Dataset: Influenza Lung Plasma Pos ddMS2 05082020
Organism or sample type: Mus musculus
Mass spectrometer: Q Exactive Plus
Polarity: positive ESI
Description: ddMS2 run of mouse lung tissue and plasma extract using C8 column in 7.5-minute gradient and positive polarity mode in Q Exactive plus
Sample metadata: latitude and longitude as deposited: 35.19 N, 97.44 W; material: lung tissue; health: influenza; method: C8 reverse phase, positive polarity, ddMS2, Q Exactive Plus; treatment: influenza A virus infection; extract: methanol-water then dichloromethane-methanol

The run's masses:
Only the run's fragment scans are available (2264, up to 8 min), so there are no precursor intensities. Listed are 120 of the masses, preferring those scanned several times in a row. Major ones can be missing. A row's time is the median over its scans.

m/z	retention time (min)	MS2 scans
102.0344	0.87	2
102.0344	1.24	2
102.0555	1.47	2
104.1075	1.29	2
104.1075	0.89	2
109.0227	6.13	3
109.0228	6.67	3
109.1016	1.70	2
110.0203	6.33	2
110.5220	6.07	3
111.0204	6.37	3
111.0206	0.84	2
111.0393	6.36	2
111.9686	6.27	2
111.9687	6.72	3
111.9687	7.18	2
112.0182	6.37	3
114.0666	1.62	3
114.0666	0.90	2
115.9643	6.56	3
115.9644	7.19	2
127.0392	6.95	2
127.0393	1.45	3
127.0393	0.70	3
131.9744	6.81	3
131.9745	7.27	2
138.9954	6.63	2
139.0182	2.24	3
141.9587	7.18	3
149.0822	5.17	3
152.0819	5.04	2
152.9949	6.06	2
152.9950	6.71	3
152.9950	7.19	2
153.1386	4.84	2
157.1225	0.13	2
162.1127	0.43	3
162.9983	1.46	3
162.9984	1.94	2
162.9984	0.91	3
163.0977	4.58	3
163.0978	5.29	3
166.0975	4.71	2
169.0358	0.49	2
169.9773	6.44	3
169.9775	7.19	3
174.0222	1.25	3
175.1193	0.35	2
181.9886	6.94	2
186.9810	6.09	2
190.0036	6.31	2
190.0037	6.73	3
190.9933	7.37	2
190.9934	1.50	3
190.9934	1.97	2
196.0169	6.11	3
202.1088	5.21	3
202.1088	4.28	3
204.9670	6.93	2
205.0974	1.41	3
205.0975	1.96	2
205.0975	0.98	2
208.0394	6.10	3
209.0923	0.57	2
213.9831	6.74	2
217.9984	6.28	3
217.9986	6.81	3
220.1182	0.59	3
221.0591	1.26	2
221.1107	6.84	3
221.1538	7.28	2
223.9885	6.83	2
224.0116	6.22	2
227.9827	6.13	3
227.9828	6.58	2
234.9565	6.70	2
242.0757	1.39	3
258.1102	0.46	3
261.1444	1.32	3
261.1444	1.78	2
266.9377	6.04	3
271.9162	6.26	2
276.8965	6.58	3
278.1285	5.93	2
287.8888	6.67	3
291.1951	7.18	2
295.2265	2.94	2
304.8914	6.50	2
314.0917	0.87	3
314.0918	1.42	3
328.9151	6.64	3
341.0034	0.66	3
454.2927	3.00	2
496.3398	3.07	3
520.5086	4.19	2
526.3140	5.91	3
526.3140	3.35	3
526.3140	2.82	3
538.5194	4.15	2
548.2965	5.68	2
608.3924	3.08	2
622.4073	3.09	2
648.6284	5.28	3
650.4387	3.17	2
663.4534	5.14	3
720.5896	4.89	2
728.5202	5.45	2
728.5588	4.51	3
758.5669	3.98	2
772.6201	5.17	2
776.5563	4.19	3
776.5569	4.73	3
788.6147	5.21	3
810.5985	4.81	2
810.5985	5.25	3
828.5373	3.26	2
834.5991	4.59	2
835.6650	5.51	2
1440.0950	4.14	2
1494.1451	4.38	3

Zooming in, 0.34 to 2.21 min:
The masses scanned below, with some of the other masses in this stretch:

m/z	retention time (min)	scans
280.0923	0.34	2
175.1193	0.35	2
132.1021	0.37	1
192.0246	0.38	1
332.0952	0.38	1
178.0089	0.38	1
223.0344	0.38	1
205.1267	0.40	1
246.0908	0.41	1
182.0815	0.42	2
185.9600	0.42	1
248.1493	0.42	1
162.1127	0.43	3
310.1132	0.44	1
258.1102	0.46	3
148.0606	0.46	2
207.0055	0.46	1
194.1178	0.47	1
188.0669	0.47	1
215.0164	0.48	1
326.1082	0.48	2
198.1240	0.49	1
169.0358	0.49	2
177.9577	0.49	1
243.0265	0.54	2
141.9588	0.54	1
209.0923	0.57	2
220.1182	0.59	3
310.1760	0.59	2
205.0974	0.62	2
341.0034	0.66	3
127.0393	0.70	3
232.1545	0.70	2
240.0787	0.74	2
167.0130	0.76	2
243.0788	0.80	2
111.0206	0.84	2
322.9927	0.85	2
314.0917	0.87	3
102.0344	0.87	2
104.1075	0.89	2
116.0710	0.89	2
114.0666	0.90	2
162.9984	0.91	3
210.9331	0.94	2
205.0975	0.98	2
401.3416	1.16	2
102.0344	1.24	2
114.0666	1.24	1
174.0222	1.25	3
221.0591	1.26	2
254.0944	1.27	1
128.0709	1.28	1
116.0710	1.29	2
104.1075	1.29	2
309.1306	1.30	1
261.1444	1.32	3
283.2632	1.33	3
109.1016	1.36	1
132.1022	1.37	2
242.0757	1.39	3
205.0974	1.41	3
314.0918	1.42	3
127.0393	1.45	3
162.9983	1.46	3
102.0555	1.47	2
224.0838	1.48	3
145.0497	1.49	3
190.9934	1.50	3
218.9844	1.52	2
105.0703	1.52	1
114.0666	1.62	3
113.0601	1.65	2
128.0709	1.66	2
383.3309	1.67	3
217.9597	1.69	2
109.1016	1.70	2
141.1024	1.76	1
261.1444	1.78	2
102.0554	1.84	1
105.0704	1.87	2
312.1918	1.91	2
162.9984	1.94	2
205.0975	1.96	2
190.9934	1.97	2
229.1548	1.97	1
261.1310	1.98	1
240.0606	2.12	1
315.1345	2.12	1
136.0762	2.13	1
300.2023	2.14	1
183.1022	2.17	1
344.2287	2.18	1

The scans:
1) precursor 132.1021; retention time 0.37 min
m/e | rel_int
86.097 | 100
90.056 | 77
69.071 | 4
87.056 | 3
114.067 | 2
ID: [M+H]+ of C6H13NO2; a weak lead is Leucine, CC(C)CC(N)C(=O)O or something close to it. (p = 0.55). Class: Carboxylic acids and derivatives.
Fragment ions: 90.056: C3H8NO2+ (loss of C3H6) | 86.097: C5H12N+ (loss of CH2O2)

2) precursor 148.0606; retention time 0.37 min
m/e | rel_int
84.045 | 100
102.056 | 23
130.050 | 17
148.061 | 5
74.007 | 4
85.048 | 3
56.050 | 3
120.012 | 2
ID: glutamic acid, C5H9NO4, [M+H]+, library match (level 2). SMILES NC(CCC(=O)O)C(=O)O.
Fragment ions: 148.061: C5H10NO4+ precursor | 130.050: C5H8NO3+ (loss of H2O) | 102.056: C4H8NO2+ (loss of CH2O2) | 84.045: C4H6NO+ (loss of CH2O2 + H2O) | 56.050: C3H6N+ (loss of C2H4O4)

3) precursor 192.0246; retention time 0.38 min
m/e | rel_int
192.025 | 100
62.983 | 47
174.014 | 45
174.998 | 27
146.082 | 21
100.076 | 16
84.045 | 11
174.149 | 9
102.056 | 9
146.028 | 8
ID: Appears at about the same time as scan 2, and the two masses fit one molecule, C5H9NO4, as [M+H]+ there and [M+2Na-H]+ here. Going by this scan only: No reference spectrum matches. Formula: undetermined. Neutral losses: NH3 to 174.998, H2O to 174.014, C5H7NO3 to 62.983.

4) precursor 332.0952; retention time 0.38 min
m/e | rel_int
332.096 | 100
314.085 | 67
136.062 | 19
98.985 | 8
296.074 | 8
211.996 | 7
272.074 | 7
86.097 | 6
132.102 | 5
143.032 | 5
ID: [M+Na]+ of C11H19NO9; best candidate, uncertain: N-acetylneuraminate, CC(=O)NC1C(O)CC(O)(C(=O)O)OC1C(O)C(O)CO. (p = 0.59).
Fragment ions: 332.096: C11H19NNaO9+ precursor | 314.085: C11H17NNaO8+ (loss of H2O) | 143.032: C4H8NaO4+ | 132.102: C6H14NO2+ | 86.097: C5H12N+
Candidates for C11H19NO9 [M+Na]+, with the chance of each: N-acetylneuraminate, CC(=O)NC1C(O)CC(O)(C(=O)O)OC1C(O)C(O)CO (59%) | Aceneuramic acid, CC(=O)NC(C(O)CC(=O)C(=O)O)C(O)C(O)C(O)CO (6%) | CC(=O)NC(O)(CC(=O)C(=O)O)CC(O)C(O)C(O)CO (4%) | CC(=O)NC1CC(O)(C(=O)O)OC(C(O)C(O)CO)C1O (3%) | something else (28%)

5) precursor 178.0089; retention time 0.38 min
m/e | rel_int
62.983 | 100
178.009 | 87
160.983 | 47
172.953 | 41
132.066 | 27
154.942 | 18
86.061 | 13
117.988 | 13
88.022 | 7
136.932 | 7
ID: Likely inorganic or metal-containing ion. This scan alone may not settle the call. (p = 0.78)

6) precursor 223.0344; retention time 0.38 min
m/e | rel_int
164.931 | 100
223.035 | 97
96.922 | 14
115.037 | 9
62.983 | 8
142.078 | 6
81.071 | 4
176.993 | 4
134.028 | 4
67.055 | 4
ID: Ion formula probably C5H13NaO6P+. The call may need more than this one scan. Some main peaks are unassigned, so the spectrum may be mixed.

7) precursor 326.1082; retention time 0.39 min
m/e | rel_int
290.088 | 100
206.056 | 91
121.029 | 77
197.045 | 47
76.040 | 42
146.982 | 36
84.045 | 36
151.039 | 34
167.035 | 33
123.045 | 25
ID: [M+H]+ of C11H19NO10; best candidate, uncertain: N-Glycolylneuraminic acid, O=C(CO)NC1C(O)CC(O)(C(=O)O)OC1C(O)C(O)CO. (p = 0.60).
Fragment ions: 290.088: C11H16NO8+ (loss of 2 H2O) | 197.045: C9H9O5+ | 167.035: C8H7O4+ | 151.039: C8H7O3+ | 123.045: C7H7O2+ | 121.029: C7H5O2+ | 84.045: C4H6NO+ | 76.040: C2H6NO2+
Candidates for C11H19NO10 [M+H]+, with the chance of each: N-Glycolylneuraminic acid, O=C(CO)NC1C(O)CC(O)(C(=O)O)OC1C(O)C(O)CO (60%) | O=C(CO)NC1(O)C(O)CC(C(=O)O)OC1C(O)C(O)CO (7%) | NC1C(O)CC(OC(=O)CO)(C(=O)O)OC1C(O)C(O)CO (5%) | O=C(CO)NC(C(O)CC(=O)C(=O)O)C(O)C(O)C(O)CO (5%) | O=C(CO)NC1C(O)CC(O)(C(=O)O)OC(C(O)CO)C1O (5%) | something else (18%)

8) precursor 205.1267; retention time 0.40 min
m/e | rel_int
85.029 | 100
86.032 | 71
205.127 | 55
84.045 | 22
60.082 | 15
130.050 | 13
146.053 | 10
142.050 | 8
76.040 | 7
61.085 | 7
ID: The ion is C9H18NO4+. The selected precursor is its M+1 isotope peak. (p = 0.91)

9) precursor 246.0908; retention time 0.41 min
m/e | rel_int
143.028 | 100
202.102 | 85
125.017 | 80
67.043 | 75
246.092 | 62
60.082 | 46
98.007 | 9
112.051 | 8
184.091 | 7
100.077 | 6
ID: C9H16N3O3S+; most likely C9H16N3O3S as [M]+. No structure assigned. (p = 0.81).
Fragment ions: 246.092: C9H16N3O3S+ precursor | 202.102: C8H16N3OS+ (loss of CO2) | 184.091: C8H14N3S+ (loss of CH2O3) | 143.028: C5H7N2OS+ | 125.017: C5H5N2S+ | 112.051: C4H6N3O+ | 100.077: C5H10NO+ | 98.007: C4H4NS+ | 60.082: C3H10N+
Candidates, with the chance of each: C[N+](C)(C)C(C(=O)[O-])C(O)c1c[nH]c(=S)[nH]1 as [M+H]+ (27%) | C[N+](C)(C)C(Cc1cnc(SO)[nH]1)C(=O)O as [M]+ (21%) | something else (52%)

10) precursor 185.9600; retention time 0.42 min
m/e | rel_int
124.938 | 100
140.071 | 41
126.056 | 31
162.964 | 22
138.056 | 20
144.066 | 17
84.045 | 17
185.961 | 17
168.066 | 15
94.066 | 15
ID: Likely inorganic or metal-containing ion. This scan alone may not settle the call. (p = 0.78)

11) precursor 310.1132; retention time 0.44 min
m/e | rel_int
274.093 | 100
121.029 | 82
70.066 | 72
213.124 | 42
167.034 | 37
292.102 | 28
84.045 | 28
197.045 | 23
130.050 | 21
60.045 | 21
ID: Comes out with scan 4, and together they fit one molecule, C11H19NO9, as [M+Na]+ there and [M+H]+ here. [M+H]+ of C11H19NO9; best candidate, uncertain: N-acetylneuraminate, CC(=O)NC1C(O)CC(O)(C(=O)O)OC1C(O)C(O)CO. (p = 0.67). Class: Organooxygen compounds.
Fragment ions: 274.093: C11H16NO7+ (loss of 2 H2O) | 197.045: C9H9O5+ | 167.034: C8H7O4+ | 130.050: C5H8NO3+ | 121.029: C7H5O2+ | 84.045: C4H6NO+ | 70.066: C4H8N+ | 60.045: C2H6NO+
Candidates for C11H19NO9 [M+H]+, with the chance of each: N-acetylneuraminate, CC(=O)NC1C(O)CC(O)(C(=O)O)OC1C(O)C(O)CO (67%) | Aceneuramic acid, CC(=O)NC(C(O)CC(=O)C(=O)O)C(O)C(O)C(O)CO (6%) | something else (27%)

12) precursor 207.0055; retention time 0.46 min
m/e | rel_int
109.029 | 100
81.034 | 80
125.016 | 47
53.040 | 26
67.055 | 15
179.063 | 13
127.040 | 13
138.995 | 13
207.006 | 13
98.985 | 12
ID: Ion formula probably C6H8O6P+. This ion alone may not settle the call. (p = 0.61).
Fragment ions: 207.006: C6H8O6P+ precursor | 127.040: C6H7O3+ (loss of HPO3) | 109.029: C6H5O2+ (loss of H3PO4) | 98.985: H4O4P+ | 81.034: C5H5O+ | 67.055: C5H7+ | 53.040: C4H5+

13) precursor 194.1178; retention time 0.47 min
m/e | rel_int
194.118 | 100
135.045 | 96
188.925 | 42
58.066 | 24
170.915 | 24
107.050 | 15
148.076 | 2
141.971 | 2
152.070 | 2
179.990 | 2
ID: [M]+ of C11H16NO2; a weak lead is (4-carboxyphenyl)methyl-trimethylazanium, C[N+](C)(C)Cc1ccc(C(=O)O)cc1 or something close to it. (p = 0.51).
Fragment ions: 194.118: C11H16NO2+ precursor | 135.045: C8H7O2+ (loss of C3H9N) | 107.050: C7H7O+ (loss of C4H9NO) | 58.066: C3H8N+
Candidates for C11H16NO2 [M]+, with the chance of each: (4-carboxyphenyl)methyl-trimethylazanium, C[N+](C)(C)Cc1ccc(C(=O)O)cc1 (45%) | (3-carboxyphenyl)methyl-trimethylazanium, C[N+](C)(C)Cc1cccc(C(=O)O)c1 (3%) | something else (52%)

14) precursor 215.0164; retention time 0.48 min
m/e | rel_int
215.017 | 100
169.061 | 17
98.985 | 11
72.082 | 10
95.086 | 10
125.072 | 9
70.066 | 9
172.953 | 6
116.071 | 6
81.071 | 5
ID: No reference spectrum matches. Formula: undetermined.

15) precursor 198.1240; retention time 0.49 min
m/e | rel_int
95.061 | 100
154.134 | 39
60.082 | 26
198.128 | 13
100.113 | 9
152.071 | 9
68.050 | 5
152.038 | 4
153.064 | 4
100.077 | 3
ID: [M+H]+ of C9H15N3O2; best candidate, uncertain: Hercynine, C[N+](C)(C)C(Cc1cnc[nH]1)C(=O)[O-]. (p = 0.68).
Fragment ions: 154.134: C8H16N3+ (loss of CO2) | 152.071: C8H10NO2+ (loss of CH6N2) | 100.113: C6H14N+ (loss of C3H2N2O2) | 95.061: C5H7N2+ | 68.050: C4H6N+ | 60.082: C3H10N+
Candidates for C9H15N3O2 [M+H]+, with the chance of each: Hercynine, C[N+](C)(C)C(Cc1cnc[nH]1)C(=O)[O-] (68%) | something else (32%)

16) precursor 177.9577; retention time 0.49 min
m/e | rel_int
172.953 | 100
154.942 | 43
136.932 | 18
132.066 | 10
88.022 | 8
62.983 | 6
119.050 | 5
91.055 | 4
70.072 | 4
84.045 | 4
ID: Likely inorganic or metal-containing ion. (p = 0.80)

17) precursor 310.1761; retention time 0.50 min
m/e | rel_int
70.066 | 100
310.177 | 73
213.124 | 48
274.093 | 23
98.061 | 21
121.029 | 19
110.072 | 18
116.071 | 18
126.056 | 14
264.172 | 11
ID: [M+H]+ of C15H23N3O4; probably Pro-Pro-Pro, O=C(O)C1CCCN1C(=O)C1CCCN1C(=O)C1CCCN1 or a near isomer. (p = 0.75).
Fragment ions: 310.177: C15H24N3O4+ precursor | 264.172: C14H22N3O2+ (loss of CH2O2) | 213.124: C10H17N2O3+ (loss of C5H7NO) | 126.056: C6H8NO2+ | 121.029: C7H5O2+ | 116.071: C5H10NO2+ | 110.072: C5H8N3+ | 98.061: C5H8NO+ | 70.066: C4H8N+

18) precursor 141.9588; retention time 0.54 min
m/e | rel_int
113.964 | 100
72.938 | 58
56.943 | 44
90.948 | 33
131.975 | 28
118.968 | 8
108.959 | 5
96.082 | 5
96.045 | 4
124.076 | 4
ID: Likely inorganic or metal-containing ion. (p = 0.80)

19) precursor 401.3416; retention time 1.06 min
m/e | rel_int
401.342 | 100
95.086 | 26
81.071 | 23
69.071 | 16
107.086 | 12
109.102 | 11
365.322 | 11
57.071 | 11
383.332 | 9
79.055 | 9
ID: The ion is C27H45O2+. (p = 1.00).
Fragment ions: 401.342: C27H45O2+ precursor | 383.332: C27H43O+ (loss of H2O) | 365.322: C27H41+ (loss of 2 H2O) | 109.102: C8H13+ | 107.086: C8H11+ | 95.086: C7H11+ | 81.071: C6H9+ | 79.055: C6H7+ | 69.071: C5H9+ | 57.071: C4H9+

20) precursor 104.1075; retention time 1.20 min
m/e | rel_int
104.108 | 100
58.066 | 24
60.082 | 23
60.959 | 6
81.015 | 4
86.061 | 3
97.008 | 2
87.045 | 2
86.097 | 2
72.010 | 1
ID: The ion is C5H14NO+. (p = 0.98).
Fragment ions: 104.108: C5H14NO+ precursor | 86.097: C5H12N+ (loss of H2O) | 60.082: C3H10N+ (loss of C2H4O) | 58.066: C3H8N+ (loss of C2H6O)

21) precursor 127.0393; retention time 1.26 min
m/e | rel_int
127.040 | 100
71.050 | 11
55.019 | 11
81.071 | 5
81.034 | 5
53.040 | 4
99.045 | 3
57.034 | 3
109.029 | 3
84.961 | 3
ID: The ion is C6H7O3+. (p = 1.00).
Fragment ions: 127.040: C6H7O3+ precursor | 109.029: C6H5O2+ (loss of H2O) | 99.045: C5H7O2+ (loss of CO) | 81.034: C5H5O+ (loss of CH2O2) | 71.050: C4H7O+ (loss of C2O2) | 57.034: C3H5O+ (loss of C3H2O2) | 55.019: C3H3O+ (loss of C3H4O2) | 53.040: C4H5+ (loss of C2H2O3)

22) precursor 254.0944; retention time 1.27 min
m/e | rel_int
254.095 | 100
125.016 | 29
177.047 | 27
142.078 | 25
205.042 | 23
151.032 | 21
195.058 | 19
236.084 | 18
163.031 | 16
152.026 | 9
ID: C13H17ClNO2+; most likely C13H16ClNO2 as [M+H]+. No structure assigned. (p = 0.94).
Fragment ions: 254.095: C13H17ClNO2+ precursor | 205.042: C12H10ClO+ | 195.058: C11H12ClO+ (loss of C2H5NO) | 177.047: C11H10Cl+ (loss of C2H7NO2) | 163.031: C10H8Cl+ (loss of C3H9NO2) | 152.026: C8H7ClN+ | 151.032: C9H8Cl+ | 142.078: C11H10+• | 125.016: C7H6Cl+
Candidates for C13H16ClNO2 [M+H]+, with the chance of each: Cyclohexanone, 2-(2-chlorophenyl)-6-hydroxy-2-(methylamino), CNC1(c2ccccc2Cl)CCCC(O)C1=O (29%) | CNC1(c2ccccc2Cl)CCC(O)CC1=O (18%) | 4-Hydroxyketamine, CNC1(c2ccccc2Cl)CC(O)CCC1=O (13%) | something else (40%)

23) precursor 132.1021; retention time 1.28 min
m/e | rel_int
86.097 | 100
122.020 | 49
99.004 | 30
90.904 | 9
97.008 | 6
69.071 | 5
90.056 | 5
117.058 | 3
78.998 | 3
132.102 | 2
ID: C6H14NO2+; most likely C6H13NO2 as [M+H]+. No structure assigned. (p = 0.99).
Fragment ions: 132.102: C6H14NO2+ precursor | 90.056: C3H8NO2+ (loss of C3H6) | 86.097: C5H12N+ (loss of CH2O2) | 69.071: C5H9+ (loss of CH5NO2)
Candidates for C6H13NO2 [M+H]+, with the chance of each: Leucine, CC(C)CC(N)C(=O)O (25%) | Isoleucine, CCC(C)C(N)C(=O)O (13%) | Norleucine, CCCCC(N)C(=O)O (3%) | something else (59%)

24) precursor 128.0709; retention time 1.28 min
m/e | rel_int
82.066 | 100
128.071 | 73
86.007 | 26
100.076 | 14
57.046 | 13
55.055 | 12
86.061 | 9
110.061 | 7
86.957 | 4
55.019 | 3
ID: The ion is C6H10NO2+. (p = 1.00).
Fragment ions: 128.071: C6H10NO2+ precursor | 110.061: C6H8NO+ (loss of H2O) | 100.076: C5H10NO+ (loss of CO) | 86.061: C4H8NO+ (loss of C2H2O) | 82.066: C5H8N+ (loss of CH2O2) | 55.055: C4H7+ (loss of C2H3NO2)

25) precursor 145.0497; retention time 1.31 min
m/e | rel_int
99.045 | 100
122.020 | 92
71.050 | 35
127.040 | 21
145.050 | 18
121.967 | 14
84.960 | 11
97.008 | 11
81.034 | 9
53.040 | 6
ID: The ion is C6H9O4+. (p = 0.99).
Fragment ions: 145.050: C6H9O4+ precursor | 127.040: C6H7O3+ (loss of H2O) | 99.045: C5H7O2+ (loss of CH2O2) | 81.034: C5H5O+ (loss of CH2O2 + H2O) | 71.050: C4H7O+ (loss of C2H2O3) | 53.040: C4H5+ (loss of C2H4O4)

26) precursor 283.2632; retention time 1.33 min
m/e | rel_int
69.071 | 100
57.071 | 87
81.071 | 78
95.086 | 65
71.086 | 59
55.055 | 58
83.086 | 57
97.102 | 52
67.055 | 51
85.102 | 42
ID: [M+H]+ of FA 18:1, C18H34O2; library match, given at the level the spectrum supports.
Fragment ions: 97.102: C7H13+ | 95.086: C7H11+ | 85.102: C6H13+ | 83.086: C6H11+ | 81.071: C6H9+ | 71.086: C5H11+ | 69.071: C5H9+ | 67.055: C5H7+ | 57.071: C4H9+ | 55.055: C4H7+

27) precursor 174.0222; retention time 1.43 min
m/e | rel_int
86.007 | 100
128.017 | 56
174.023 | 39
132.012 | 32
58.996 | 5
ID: C6H8NO3S+; most likely C6H7NO3S as [M+H]+. No structure assigned. (p = 0.78).
Fragment ions: 174.023: C6H8NO3S+ precursor | 132.012: C4H6NO2S+ (loss of C2H2O) | 128.017: C5H6NOS+ (loss of CH2O2) | 86.007: C3H4NS+ (loss of C3H4O3) | 58.996: C2H3S+
Candidates for C6H7NO3S [M+H]+, with the chance of each: CC(=O)C1=NC(C(=O)O)CS1 (in silico) (21%) | 7-oxo-4-thia-1-azabicyclo[3.2.0]heptane-2-carboxylic acid, O=C(O)C1CSC2CC(=O)N21 (7%) | something else (72%)

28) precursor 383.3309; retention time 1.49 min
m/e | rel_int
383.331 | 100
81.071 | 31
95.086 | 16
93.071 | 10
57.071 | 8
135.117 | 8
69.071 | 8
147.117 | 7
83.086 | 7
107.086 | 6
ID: The ion is C27H43O+. (p = 1.00).
Fragment ions: 383.331: C27H43O+ precursor | 147.117: C11H15+ | 135.117: C10H15+ | 107.086: C8H11+ | 95.086: C7H11+ | 93.071: C7H9+ | 83.086: C6H11+ | 81.071: C6H9+ | 69.071: C5H9+ | 57.071: C4H9+
Candidates for C27H42O [M+H]+, with the chance of each: CC(C)CCCC(C)C1CCC2C3CCC4=CC(=O)C=CC4(C)C3CCC12C (15%) | 3,5-cholestadien-7-one, CC(C)CCCC(C)C1CCC2C3C(=O)C=C4C=CCCC4(C)C3CCC12C (11%) | something else (74%)

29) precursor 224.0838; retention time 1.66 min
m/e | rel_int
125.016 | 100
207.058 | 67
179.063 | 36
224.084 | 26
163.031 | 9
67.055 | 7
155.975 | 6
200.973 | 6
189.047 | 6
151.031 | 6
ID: The ion is C12H15ClNO+. (p = 1.00).
Fragment ions: 224.084: C12H15ClNO+ precursor | 207.058: C12H12ClO+ (loss of NH3) | 189.047: C12H10Cl+ (loss of H2O + NH3) | 179.063: C11H12Cl+ (loss of CH3NO) | 163.031: C10H8Cl+ (loss of C2H7NO) | 151.031: C9H8Cl+ (loss of C3H7NO) | 125.016: C7H6Cl+ (loss of C5H9NO) | 67.055: C5H7+

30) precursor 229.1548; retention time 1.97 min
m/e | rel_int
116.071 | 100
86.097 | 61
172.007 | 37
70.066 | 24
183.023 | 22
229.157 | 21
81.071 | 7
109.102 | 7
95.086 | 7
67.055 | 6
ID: C11H21N2O3+; most likely C11H20N2O3 as [M+H]+. No structure assigned. (p = 0.95). Class: Carboxylic acids and derivatives.
Fragment ions: 229.157: C11H21N2O3+ precursor | 116.071: C5H10NO2+ | 109.102: C8H13+ | 95.086: C7H11+ | 86.097: C5H12N+ | 81.071: C6H9+ | 70.066: C4H8N+ | 67.055: C5H7+
Candidates for C11H20N2O3 [M+H]+, with the chance of each: H-Ile-Pro-OH, CCC(C)C(N)C(=O)N1CCCC1C(=O)O (27%) | Leucylproline, CC(C)CC(N)C(=O)N1CCCC1C(=O)O (12%) | something else (61%)

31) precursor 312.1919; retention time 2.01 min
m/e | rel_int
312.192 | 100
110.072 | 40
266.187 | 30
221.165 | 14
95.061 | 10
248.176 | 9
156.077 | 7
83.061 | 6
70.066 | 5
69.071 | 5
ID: C15H26N3O4+; most likely C15H25N3O4 as [M+H]+. No structure assigned. (p = 0.90).
Fragment ions: 312.192: C15H26N3O4+ precursor | 266.187: C14H24N3O2+ (loss of CH2O2) | 221.165: C13H21N2O+ (loss of C2H5NO3) | 156.077: C6H10N3O2+ | 110.072: C5H8N3+ | 95.061: C5H7N2+ | 83.061: C4H7N2+ | 70.066: C4H8N+ | 69.071: C5H9+
Candidates for C15H25N3O4 [M+H]+, with the chance of each: CCCCCC1OC(O)CC1n1cnc(CC(N)C(=O)O)c1 (29%) | O=C(CCCCCCCCO)NC(Cc1cnc[nH]1)C(=O)O (in silico) (4%) | something else (67%)

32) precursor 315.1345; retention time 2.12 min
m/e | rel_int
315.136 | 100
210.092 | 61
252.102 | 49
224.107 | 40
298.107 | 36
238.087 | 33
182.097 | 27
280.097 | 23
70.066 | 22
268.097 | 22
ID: C17H19N2O4+; most likely C17H18N2O4 as [M+H]+. No structure assigned. (p = 0.71).
Fragment ions: 315.136: C17H19N2O4+ precursor | 280.097: C17H14NO3+ (loss of H2O + NH3) | 268.097: C16H14NO3+ (loss of CH5NO) | 252.102: C16H14NO2+ (loss of CH5NO2) | 238.087: C15H12NO2+ (loss of C2H7NO2) | 224.107: C15H14NO+ (loss of C2H5NO3) | 210.092: C14H12NO+ | 182.097: C13H12N+ | 70.066: C4H8N+

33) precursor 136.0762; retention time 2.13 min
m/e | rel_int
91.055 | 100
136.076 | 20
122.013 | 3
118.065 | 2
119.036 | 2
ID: The ion is C8H10NO+. (p = 1.00). Class: Benzene and substituted derivatives.
Fragment ions: 136.076: C8H10NO+ precursor | 91.055: C7H7+ (loss of CH3NO)

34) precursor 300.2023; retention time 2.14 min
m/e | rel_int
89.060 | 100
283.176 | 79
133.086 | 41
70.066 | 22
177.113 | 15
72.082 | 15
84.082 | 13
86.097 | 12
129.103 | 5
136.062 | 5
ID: The ion is C12H30NO7+. (p = 1.00).
Fragment ions: 283.176: C12H27O7+ (loss of NH3) | 133.086: C6H13O3+ | 89.060: C4H9O2+

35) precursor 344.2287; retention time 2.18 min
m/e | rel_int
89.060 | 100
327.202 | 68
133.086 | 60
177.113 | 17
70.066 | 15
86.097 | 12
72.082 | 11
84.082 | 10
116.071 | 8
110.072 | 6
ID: [M+NH4]+ of C14H30O8: heptaethylene glycol, OCCOCCOCCOCCOCCOCCOCCO. (p = 0.92). Class: Organooxygen compounds.
Fragment ions: 327.202: C14H31O8+ (loss of NH3) | 177.113: C8H17O4+ (piece *CCOCCOCCOCCO) | 133.086: C6H13O3+ (piece *CCOCCOCCO) | 89.060: C4H9O2+ (piece *CCOCCO)
Candidates for C14H30O8 [M+NH4]+, with the chance of each: heptaethylene glycol, OCCOCCOCCOCCOCCOCCOCCO (92%) | something else (8%)

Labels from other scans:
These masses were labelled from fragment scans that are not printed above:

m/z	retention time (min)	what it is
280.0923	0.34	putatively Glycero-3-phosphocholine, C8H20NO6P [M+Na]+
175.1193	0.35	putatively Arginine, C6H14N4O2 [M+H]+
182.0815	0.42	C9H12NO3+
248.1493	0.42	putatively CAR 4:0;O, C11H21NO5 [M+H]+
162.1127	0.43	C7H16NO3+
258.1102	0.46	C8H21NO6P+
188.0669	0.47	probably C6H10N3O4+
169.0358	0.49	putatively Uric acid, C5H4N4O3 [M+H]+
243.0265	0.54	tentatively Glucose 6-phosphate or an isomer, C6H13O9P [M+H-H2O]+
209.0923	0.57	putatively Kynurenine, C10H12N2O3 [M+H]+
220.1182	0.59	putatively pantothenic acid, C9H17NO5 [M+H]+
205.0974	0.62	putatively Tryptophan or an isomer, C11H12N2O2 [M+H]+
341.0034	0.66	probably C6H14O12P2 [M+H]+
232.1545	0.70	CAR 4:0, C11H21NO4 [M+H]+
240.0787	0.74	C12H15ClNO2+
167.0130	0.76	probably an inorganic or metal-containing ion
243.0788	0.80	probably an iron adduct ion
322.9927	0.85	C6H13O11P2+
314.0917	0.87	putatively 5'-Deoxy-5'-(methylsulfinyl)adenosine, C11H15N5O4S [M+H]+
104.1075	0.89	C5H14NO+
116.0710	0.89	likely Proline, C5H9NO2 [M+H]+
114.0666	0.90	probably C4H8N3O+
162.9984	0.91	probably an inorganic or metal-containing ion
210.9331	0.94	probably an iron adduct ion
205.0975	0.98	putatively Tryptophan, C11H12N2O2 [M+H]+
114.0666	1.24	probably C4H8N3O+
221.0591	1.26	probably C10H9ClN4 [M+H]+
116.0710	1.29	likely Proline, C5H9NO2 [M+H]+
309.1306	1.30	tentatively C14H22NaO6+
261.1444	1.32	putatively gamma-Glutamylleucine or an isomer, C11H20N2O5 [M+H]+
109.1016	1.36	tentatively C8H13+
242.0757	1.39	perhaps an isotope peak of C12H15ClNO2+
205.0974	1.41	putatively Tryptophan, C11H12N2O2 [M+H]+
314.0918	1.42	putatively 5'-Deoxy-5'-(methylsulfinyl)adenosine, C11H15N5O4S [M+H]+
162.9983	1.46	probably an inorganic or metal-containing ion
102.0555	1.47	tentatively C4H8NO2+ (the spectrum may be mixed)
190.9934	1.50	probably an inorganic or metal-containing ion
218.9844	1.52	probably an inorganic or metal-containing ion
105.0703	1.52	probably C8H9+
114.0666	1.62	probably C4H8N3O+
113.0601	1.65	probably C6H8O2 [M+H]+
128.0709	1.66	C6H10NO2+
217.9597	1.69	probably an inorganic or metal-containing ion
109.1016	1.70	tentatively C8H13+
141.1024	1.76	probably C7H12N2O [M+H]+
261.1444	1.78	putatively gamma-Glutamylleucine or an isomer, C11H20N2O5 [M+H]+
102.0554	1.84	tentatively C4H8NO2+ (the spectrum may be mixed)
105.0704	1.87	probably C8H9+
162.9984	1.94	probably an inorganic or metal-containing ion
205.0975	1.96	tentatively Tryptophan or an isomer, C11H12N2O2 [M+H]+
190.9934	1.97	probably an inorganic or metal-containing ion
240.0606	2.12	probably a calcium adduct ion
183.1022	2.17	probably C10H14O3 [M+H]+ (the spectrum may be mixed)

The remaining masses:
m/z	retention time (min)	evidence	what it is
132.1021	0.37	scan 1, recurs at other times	tentatively Leucine or an isomer, C6H13NO2 [M+H]+ (perhaps background, or a peak's tail)
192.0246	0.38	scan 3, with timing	probably [M+2Na-H]+ of the molecule that gives 148.0606 (putatively glutamic acid)
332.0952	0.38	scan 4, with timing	probably [M+Na]+ of the molecule that gives 310.1132 (tentatively N-acetylneuraminate)
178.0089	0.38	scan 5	probably an inorganic or metal-containing ion
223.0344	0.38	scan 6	tentatively C5H13NaO6P+ (the spectrum may be mixed)
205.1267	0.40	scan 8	perhaps an isotope peak of C9H18NO4+
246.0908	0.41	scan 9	probably C9H16N3O3S [M]+
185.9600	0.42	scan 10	probably an inorganic or metal-containing ion
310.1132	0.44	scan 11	tentatively N-acetylneuraminate, C11H19NO9 [M+H]+
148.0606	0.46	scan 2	putatively glutamic acid, C5H9NO4 [M+H]+
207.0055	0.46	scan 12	tentatively C6H8O6P+
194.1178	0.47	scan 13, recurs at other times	tentatively (4-carboxyphenyl)methyl-trimethylazanium or an isomer, C11H16NO2 [M]+, usually a lab contaminant (perhaps background, or a peak's tail)
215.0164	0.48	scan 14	unknown
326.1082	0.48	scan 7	tentatively N-Glycolylneuraminic acid, C11H19NO10 [M+H]+
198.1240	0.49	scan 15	tentatively Hercynine, C9H15N3O2 [M+H]+
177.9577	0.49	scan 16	probably an inorganic or metal-containing ion
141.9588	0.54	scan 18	probably an inorganic or metal-containing ion
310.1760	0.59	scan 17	likely Pro-Pro-Pro or an isomer, C15H23N3O4 [M+H]+
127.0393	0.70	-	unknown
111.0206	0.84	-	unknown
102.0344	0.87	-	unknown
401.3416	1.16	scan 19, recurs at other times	C27H45O2+ (perhaps background, or a peak's tail)
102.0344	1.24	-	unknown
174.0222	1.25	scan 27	probably C6H7NO3S [M+H]+
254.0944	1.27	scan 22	probably C13H16ClNO2 [M+H]+
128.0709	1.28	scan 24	C6H10NO2+
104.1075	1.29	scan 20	C5H14NO+
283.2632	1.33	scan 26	putatively FA 18:1, C18H34O2 [M+H]+
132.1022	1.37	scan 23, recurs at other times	probably C6H13NO2 [M+H]+ (perhaps background, or a peak's tail)
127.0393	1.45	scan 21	C6H7O3+
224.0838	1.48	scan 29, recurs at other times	C12H15ClNO+ (perhaps background, or a peak's tail)
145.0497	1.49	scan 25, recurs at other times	C6H9O4+ (perhaps background, or a peak's tail)
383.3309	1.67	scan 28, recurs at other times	C27H43O+ (perhaps background, or a peak's tail)
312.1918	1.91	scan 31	probably C15H25N3O4 [M+H]+
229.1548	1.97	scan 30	probably C11H20N2O3 [M+H]+
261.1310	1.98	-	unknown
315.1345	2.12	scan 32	probably C17H18N2O4 [M+H]+
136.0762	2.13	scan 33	C8H10NO+
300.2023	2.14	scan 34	C12H30NO7+
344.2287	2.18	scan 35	heptaethylene glycol, C14H30O8 [M+NH4]+, usually a lab contaminant

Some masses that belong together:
- At 0.44 min, 2 masses probably come from one molecule, tentatively N-acetylneuraminate (C11H19NO9): 310.1132 [M+H]+ and 332.0952 [M+Na]+.
- At 0.46 min, 2 masses probably come from one molecule, putatively glutamic acid (C5H9NO4): 148.0606 [M+H]+ and 192.0246 [M+2Na-H]+.